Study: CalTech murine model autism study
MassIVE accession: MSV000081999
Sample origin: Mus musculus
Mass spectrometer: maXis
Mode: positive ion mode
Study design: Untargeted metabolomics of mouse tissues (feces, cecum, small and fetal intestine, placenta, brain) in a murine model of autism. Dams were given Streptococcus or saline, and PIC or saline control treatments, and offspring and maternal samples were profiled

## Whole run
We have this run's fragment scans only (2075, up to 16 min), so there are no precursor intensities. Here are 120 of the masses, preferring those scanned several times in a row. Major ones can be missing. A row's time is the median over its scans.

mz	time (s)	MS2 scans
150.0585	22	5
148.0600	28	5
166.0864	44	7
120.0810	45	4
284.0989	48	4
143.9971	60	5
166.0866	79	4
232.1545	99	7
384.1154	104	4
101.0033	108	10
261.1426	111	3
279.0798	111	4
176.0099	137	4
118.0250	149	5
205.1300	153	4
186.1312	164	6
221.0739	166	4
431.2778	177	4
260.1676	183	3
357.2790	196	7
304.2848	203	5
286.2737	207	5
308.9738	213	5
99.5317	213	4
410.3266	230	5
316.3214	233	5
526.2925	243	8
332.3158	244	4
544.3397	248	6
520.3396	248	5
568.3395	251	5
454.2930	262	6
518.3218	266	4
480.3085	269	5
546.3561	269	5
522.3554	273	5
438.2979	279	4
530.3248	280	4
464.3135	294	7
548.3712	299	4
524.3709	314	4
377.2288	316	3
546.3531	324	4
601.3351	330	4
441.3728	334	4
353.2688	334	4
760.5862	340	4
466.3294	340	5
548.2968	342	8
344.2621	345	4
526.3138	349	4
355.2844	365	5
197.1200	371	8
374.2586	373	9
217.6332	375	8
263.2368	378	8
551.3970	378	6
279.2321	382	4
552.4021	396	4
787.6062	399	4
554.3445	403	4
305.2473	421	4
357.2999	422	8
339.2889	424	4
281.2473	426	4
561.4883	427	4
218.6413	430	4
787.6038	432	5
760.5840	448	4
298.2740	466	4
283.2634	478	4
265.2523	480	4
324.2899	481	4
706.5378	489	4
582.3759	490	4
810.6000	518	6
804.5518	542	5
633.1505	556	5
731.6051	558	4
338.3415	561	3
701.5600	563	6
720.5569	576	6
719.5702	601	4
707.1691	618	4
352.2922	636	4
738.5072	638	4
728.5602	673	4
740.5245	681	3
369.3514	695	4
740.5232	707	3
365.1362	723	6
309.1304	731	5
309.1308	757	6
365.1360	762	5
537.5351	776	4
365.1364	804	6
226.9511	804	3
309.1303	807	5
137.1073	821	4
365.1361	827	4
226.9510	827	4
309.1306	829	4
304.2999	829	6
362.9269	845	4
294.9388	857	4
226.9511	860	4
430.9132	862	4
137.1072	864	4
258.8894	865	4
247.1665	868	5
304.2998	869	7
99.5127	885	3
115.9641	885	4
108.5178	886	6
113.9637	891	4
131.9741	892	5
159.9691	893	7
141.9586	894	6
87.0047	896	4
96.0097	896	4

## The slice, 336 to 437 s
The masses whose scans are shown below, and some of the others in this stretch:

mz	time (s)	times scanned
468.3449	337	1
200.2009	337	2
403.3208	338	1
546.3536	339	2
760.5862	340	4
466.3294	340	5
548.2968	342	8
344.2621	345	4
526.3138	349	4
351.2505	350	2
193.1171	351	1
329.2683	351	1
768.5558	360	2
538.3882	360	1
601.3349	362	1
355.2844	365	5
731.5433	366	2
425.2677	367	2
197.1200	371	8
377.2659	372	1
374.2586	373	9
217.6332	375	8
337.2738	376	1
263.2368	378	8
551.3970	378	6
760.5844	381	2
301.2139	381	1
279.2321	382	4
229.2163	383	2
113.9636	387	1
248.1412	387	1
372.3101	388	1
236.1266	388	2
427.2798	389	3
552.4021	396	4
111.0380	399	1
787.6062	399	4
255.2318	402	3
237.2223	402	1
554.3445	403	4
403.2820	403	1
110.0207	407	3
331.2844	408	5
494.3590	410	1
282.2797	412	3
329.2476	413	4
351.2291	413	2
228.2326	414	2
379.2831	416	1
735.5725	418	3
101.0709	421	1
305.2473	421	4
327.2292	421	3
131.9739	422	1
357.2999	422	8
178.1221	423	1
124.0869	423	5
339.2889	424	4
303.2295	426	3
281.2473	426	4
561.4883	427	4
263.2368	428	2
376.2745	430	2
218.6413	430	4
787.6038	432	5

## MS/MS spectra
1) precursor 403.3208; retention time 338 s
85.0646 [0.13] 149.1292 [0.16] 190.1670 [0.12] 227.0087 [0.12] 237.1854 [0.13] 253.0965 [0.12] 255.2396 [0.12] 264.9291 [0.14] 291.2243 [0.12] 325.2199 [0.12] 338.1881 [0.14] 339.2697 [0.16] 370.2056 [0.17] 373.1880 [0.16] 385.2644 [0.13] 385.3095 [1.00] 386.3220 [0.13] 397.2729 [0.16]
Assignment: Best ion formula, uncertain: C26H43O3+. Much of the strong signal is not assigned to this ion.

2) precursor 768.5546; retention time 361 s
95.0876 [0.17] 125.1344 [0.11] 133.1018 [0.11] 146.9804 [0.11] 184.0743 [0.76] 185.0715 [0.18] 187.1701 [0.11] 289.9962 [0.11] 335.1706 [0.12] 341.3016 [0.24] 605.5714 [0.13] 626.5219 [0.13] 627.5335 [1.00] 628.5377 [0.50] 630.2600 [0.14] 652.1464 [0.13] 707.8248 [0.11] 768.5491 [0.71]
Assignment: Ion formula C43H79NO8P+; adduct and structure open.

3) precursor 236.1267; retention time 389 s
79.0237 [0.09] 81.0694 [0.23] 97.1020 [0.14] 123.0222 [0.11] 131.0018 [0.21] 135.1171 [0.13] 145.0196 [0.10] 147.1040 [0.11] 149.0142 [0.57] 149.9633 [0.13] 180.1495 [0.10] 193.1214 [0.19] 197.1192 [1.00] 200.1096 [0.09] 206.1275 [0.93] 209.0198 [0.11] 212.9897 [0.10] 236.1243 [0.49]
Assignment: Mass differences fit HNCO to 193.1214. By mass alone: 135.1171 C10H15+, 81.0694 C6H9+. No confident formula. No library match.

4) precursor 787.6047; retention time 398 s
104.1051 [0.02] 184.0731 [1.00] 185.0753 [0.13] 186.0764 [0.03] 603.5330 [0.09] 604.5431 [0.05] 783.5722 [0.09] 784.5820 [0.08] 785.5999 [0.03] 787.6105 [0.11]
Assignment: Ion formula C44H85NO8P+; adduct and structure open. The selected precursor is its M+1 isotope peak.

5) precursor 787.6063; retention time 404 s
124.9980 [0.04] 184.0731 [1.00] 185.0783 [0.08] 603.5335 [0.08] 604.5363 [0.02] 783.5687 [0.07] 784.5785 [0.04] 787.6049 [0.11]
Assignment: Best ion formula, uncertain: C44H85NO8P+. The selected precursor is its M+1 isotope peak.

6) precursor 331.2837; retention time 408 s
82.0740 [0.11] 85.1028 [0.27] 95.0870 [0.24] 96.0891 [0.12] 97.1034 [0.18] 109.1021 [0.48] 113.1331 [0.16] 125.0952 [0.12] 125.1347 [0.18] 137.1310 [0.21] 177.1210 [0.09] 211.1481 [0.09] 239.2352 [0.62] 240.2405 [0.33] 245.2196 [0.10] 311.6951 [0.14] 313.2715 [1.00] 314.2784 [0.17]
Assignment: Ion formula C19H39O4+; adduct and structure open.

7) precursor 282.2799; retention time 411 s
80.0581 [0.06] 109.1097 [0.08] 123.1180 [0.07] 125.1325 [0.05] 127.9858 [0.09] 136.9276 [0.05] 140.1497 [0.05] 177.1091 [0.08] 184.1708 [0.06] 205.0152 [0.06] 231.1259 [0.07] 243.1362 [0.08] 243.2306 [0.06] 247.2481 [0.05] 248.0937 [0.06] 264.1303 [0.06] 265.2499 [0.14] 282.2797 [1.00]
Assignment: Ion formula C18H36NO+; adduct and structure open. A better scan would help confirm this.

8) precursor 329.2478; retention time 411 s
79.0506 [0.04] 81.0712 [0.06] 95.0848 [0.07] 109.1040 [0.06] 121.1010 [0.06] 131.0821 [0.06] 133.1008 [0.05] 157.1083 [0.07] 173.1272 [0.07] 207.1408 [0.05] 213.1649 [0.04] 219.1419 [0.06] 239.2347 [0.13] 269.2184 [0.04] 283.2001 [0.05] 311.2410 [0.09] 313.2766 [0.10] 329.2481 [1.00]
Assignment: Best ion formula, uncertain: C22H33O2+.

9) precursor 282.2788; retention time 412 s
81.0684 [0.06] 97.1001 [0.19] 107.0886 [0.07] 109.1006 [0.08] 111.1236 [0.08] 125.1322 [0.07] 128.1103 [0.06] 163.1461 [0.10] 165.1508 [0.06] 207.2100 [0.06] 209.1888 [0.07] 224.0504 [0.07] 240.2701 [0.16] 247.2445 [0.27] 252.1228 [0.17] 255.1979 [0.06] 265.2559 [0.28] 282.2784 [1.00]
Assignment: Best ion formula, uncertain: C18H36NO+.

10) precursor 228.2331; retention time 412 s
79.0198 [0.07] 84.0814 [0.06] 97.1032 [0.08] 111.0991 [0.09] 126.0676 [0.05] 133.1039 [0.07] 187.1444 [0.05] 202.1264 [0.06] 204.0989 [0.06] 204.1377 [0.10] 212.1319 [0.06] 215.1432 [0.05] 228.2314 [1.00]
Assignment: Best ion formula, uncertain: C14H30NO+. A better scan would help confirm this.

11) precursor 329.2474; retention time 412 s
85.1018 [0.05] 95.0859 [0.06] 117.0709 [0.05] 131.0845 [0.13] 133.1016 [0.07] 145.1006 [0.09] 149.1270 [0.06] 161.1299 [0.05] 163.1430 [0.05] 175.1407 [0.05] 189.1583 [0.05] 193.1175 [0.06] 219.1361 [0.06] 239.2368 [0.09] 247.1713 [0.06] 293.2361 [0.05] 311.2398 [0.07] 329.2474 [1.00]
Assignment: Ion formula C22H33O2+; adduct and structure open.

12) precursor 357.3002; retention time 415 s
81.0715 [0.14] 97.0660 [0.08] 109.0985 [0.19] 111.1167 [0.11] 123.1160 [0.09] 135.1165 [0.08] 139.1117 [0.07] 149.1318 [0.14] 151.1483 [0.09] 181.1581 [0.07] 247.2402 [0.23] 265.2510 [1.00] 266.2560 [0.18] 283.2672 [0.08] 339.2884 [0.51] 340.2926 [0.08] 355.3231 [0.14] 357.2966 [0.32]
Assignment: Ion formula C21H41O4+; adduct and structure open. A better scan would help confirm this.

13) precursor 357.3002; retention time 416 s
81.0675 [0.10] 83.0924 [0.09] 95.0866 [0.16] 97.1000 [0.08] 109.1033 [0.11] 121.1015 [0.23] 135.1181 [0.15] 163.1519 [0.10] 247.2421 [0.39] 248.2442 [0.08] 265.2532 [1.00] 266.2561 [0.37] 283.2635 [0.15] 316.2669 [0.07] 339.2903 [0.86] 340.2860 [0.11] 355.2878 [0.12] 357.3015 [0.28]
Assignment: C21H41O4+; most likely C21H40O4 as [M+H]+. No structure assigned. A better scan would help confirm this.
Fragment ions: 357.3015: C21H41O4+ precursor; 339.2903: C21H39O3+; 283.2635: C18H35O2+; 265.2532: C18H33O+; 247.2421: C18H31+; 121.1015: C9H13+

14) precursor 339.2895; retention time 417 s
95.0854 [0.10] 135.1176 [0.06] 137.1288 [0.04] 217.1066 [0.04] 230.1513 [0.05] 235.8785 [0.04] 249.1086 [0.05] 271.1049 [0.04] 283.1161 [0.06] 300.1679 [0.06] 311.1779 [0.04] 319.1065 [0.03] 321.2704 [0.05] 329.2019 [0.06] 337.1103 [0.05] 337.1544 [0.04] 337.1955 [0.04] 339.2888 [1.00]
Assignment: Best ion formula, uncertain: C21H39O3+.

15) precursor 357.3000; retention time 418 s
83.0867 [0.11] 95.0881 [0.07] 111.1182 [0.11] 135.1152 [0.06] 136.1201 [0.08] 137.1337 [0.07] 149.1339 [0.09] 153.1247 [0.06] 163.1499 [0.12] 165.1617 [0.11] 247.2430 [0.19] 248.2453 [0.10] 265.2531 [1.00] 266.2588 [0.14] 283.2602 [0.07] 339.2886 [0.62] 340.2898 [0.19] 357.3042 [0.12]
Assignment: C21H41O4+; most likely C21H40O4 as [M+H]+. No structure assigned. A better scan would help confirm this.
Fragment ions: 339.2886: C21H39O3+; 265.2531: C18H33O+

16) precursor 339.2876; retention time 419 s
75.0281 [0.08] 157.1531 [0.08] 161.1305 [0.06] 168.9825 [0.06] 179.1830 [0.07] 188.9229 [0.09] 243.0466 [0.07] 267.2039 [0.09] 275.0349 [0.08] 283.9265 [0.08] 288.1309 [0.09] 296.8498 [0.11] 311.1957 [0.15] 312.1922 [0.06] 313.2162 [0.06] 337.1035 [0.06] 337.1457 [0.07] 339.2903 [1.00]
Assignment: Best ion formula, uncertain: C21H39O3+. A better scan would help confirm this.

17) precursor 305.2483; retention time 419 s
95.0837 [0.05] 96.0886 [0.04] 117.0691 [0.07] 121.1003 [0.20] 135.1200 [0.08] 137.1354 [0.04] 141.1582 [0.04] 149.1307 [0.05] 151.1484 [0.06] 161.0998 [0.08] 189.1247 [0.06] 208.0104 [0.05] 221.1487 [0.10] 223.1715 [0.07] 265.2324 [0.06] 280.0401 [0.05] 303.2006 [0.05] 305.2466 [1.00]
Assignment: Ion formula C20H33O2+; adduct and structure open. A better scan would help confirm this.

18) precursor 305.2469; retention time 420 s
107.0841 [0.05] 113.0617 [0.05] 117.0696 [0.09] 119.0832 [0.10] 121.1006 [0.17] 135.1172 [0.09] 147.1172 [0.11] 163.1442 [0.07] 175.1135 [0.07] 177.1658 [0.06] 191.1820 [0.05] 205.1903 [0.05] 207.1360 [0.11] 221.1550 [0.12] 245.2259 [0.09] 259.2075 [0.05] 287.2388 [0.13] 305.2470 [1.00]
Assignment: Ion formula C20H33O2+; adduct and structure open.

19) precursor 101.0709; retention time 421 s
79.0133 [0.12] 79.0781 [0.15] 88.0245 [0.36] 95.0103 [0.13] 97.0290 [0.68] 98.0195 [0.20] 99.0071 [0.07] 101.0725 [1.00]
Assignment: No confident formula. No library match.

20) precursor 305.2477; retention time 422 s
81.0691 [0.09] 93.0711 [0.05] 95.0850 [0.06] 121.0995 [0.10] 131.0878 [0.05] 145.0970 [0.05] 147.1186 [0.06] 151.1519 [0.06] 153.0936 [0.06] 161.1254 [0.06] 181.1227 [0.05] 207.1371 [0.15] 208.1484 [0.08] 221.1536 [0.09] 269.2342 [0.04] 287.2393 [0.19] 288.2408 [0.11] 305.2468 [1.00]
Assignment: Ion formula C20H33O2+; adduct and structure open.

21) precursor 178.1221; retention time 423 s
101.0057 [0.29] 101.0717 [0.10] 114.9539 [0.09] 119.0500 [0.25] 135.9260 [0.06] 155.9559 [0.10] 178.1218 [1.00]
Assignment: Best ion formula, uncertain: C11H16NO+. A better scan would help confirm this.

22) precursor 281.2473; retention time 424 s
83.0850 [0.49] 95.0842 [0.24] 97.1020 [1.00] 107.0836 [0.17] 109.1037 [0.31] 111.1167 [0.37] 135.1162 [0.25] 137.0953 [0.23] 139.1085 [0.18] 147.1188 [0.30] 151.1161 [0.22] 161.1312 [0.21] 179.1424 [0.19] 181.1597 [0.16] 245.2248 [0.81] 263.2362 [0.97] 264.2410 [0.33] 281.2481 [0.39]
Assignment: Ion formula C18H33O2+; adduct and structure open. A better scan would help confirm this.

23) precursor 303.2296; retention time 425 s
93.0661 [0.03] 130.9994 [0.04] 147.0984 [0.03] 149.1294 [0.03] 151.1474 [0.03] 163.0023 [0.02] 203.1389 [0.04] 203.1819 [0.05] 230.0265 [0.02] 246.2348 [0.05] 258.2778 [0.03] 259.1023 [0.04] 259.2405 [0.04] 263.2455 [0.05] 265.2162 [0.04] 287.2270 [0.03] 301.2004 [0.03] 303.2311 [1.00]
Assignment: Best ion formula, uncertain: C18H32NaO2+. A better scan would help confirm this.

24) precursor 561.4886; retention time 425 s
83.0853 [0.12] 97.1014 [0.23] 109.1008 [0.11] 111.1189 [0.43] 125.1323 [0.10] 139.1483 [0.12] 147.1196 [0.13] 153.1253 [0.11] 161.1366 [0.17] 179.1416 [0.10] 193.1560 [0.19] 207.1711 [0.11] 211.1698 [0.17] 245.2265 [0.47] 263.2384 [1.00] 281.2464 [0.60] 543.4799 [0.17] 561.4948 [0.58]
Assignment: Possibly a dimer of the ion at 281.2464. By mass alone: 139.1483 C10H19+, 125.1323 C9H17+, 109.1008 C8H13+, 97.1014 C7H13+, 83.0853 C6H11+. No confident formula. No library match.

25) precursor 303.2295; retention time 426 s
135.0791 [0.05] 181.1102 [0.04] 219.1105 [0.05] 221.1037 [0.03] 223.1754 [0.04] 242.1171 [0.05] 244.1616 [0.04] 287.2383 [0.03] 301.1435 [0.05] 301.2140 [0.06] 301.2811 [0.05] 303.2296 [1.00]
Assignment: Best ion formula, uncertain: C18H32NaO2+. A better scan would help confirm this.

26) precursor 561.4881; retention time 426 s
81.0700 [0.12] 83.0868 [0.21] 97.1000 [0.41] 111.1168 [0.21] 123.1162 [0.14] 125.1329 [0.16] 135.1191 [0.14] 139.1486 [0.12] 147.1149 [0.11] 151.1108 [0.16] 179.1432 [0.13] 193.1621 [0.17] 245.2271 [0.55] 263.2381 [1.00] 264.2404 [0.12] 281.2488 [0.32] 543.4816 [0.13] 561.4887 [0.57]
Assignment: Best ion formula, uncertain: C36H65O4+. A better scan would help confirm this.

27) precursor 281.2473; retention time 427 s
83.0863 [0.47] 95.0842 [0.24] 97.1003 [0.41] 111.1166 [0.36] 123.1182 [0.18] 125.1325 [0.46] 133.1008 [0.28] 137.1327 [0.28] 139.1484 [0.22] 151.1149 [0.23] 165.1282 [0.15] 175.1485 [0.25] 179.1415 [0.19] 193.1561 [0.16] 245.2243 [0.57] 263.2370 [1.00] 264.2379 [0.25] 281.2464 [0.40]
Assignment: Tentatively the lipid FA 18:2 (C18H32O2, [M+H]+). A better scan would help confirm this.
Fragment ions: 281.2464: C18H33O2+ precursor; 263.2370: C18H31O+; 165.1282: C11H17O+; 139.1484: C10H19+; 137.1327: C10H17+; 133.1008: C10H13+; 125.1325: C9H17+; 111.1166: C8H15+; 97.1003: C7H13+; 83.0863: C6H11+

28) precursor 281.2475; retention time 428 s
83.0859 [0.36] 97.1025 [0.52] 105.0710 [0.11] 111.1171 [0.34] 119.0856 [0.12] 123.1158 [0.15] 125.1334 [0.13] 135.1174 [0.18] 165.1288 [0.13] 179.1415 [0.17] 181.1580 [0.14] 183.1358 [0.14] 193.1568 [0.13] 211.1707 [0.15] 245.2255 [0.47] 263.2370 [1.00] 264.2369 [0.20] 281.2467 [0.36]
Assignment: Ion formula C18H33O2+; adduct and structure open. A better scan would help confirm this.
Fragment ions: 281.2467: C18H33O2+ precursor; 263.2370: C18H31O+; 245.2255: C18H29+; 181.1580: C12H21O+; 135.1174: C10H15+; 125.1334: C9H17+; 119.0856: C9H11+; 111.1171: C8H15+; 83.0859: C6H11+

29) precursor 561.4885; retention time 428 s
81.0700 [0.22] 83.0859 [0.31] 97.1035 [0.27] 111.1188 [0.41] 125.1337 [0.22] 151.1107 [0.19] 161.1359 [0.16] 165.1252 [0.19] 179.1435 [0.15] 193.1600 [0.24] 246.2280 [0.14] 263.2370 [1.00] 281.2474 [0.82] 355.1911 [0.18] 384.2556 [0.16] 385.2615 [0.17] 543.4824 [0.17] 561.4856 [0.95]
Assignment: Elutes with scan 27, and together they fit one molecule, C18H32O2, as [M+H]+ there and [2M+H]+ here. That would make the ion C36H65O4+.

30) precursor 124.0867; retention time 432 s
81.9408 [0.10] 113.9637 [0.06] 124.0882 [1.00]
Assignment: Best ion formula, uncertain: C6H10N3+. A better scan would help confirm this.

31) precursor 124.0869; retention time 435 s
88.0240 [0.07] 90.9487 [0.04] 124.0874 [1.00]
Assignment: Best ion formula, uncertain: C6H10N3+. A better scan would help confirm this.

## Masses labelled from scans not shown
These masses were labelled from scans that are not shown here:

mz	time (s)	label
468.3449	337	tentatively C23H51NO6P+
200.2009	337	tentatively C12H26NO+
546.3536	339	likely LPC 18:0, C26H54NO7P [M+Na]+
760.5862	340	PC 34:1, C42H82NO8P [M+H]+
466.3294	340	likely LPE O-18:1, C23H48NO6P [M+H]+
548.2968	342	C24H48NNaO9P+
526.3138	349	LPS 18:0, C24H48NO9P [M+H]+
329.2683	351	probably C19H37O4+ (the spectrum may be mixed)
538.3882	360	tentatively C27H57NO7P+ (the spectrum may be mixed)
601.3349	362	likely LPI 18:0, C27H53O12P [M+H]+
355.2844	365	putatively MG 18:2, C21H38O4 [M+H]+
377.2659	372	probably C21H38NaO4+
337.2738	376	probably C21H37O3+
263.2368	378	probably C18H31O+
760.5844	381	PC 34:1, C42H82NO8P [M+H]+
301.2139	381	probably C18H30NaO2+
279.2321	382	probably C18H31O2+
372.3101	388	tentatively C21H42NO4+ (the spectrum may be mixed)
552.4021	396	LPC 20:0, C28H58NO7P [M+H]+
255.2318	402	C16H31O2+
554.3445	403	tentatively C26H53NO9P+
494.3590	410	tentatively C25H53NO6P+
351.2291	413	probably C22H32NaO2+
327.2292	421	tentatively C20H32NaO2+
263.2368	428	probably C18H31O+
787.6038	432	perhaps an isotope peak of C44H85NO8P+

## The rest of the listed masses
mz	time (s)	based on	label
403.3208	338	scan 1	tentatively C26H43O3+ (the spectrum may be mixed)
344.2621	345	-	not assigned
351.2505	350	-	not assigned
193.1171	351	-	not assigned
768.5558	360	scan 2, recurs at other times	probably C43H79NO8P+ (perhaps background, or a peak's tail)
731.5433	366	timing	probably [2M+Na]+ of the molecule that gives 355.2844 (putatively MG 18:2)
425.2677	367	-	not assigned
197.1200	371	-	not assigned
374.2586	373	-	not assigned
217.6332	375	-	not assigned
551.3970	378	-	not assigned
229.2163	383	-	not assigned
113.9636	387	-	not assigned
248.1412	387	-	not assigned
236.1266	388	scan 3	not assigned
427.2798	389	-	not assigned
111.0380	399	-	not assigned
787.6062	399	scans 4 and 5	perhaps an isotope peak of C44H85NO8P+
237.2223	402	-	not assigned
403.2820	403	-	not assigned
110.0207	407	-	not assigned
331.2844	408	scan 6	probably C19H39O4+
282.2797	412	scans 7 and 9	probably C18H36NO+
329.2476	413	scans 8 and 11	tentatively C22H33O2+
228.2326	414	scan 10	tentatively C14H30NO+
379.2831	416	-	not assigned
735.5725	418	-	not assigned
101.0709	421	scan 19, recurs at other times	not assigned (perhaps background, or a peak's tail)
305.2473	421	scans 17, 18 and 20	probably C20H33O2+
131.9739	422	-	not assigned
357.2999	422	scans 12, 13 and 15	probably C21H40O4 [M+H]+
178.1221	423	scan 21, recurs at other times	tentatively C11H16NO+ (perhaps background, or a peak's tail)
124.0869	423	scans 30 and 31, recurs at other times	tentatively C6H10N3+ (perhaps background, or a peak's tail)
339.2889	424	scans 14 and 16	tentatively C21H39O3+
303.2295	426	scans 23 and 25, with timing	probably [M+Na]+ of the molecule that gives 281.2473 (tentatively FA 18:2)
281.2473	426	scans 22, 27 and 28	tentatively FA 18:2, C18H32O2 [M+H]+
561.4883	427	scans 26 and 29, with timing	probably [2M+H]+ of the molecule that gives 281.2473 (tentatively FA 18:2)
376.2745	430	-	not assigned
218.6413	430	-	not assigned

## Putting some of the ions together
- At 365 s, 2 masses probably come from one molecule, putatively MG 18:2 (C21H38O4): 355.2844 [M+H]+ and 731.5433 [2M+Na]+.
- At 426 s, 3 masses probably come from one molecule, tentatively FA 18:2 (C18H32O2): 281.2473 [M+H]+, 303.2295 [M+Na]+ and 561.4883 [2M+H]+.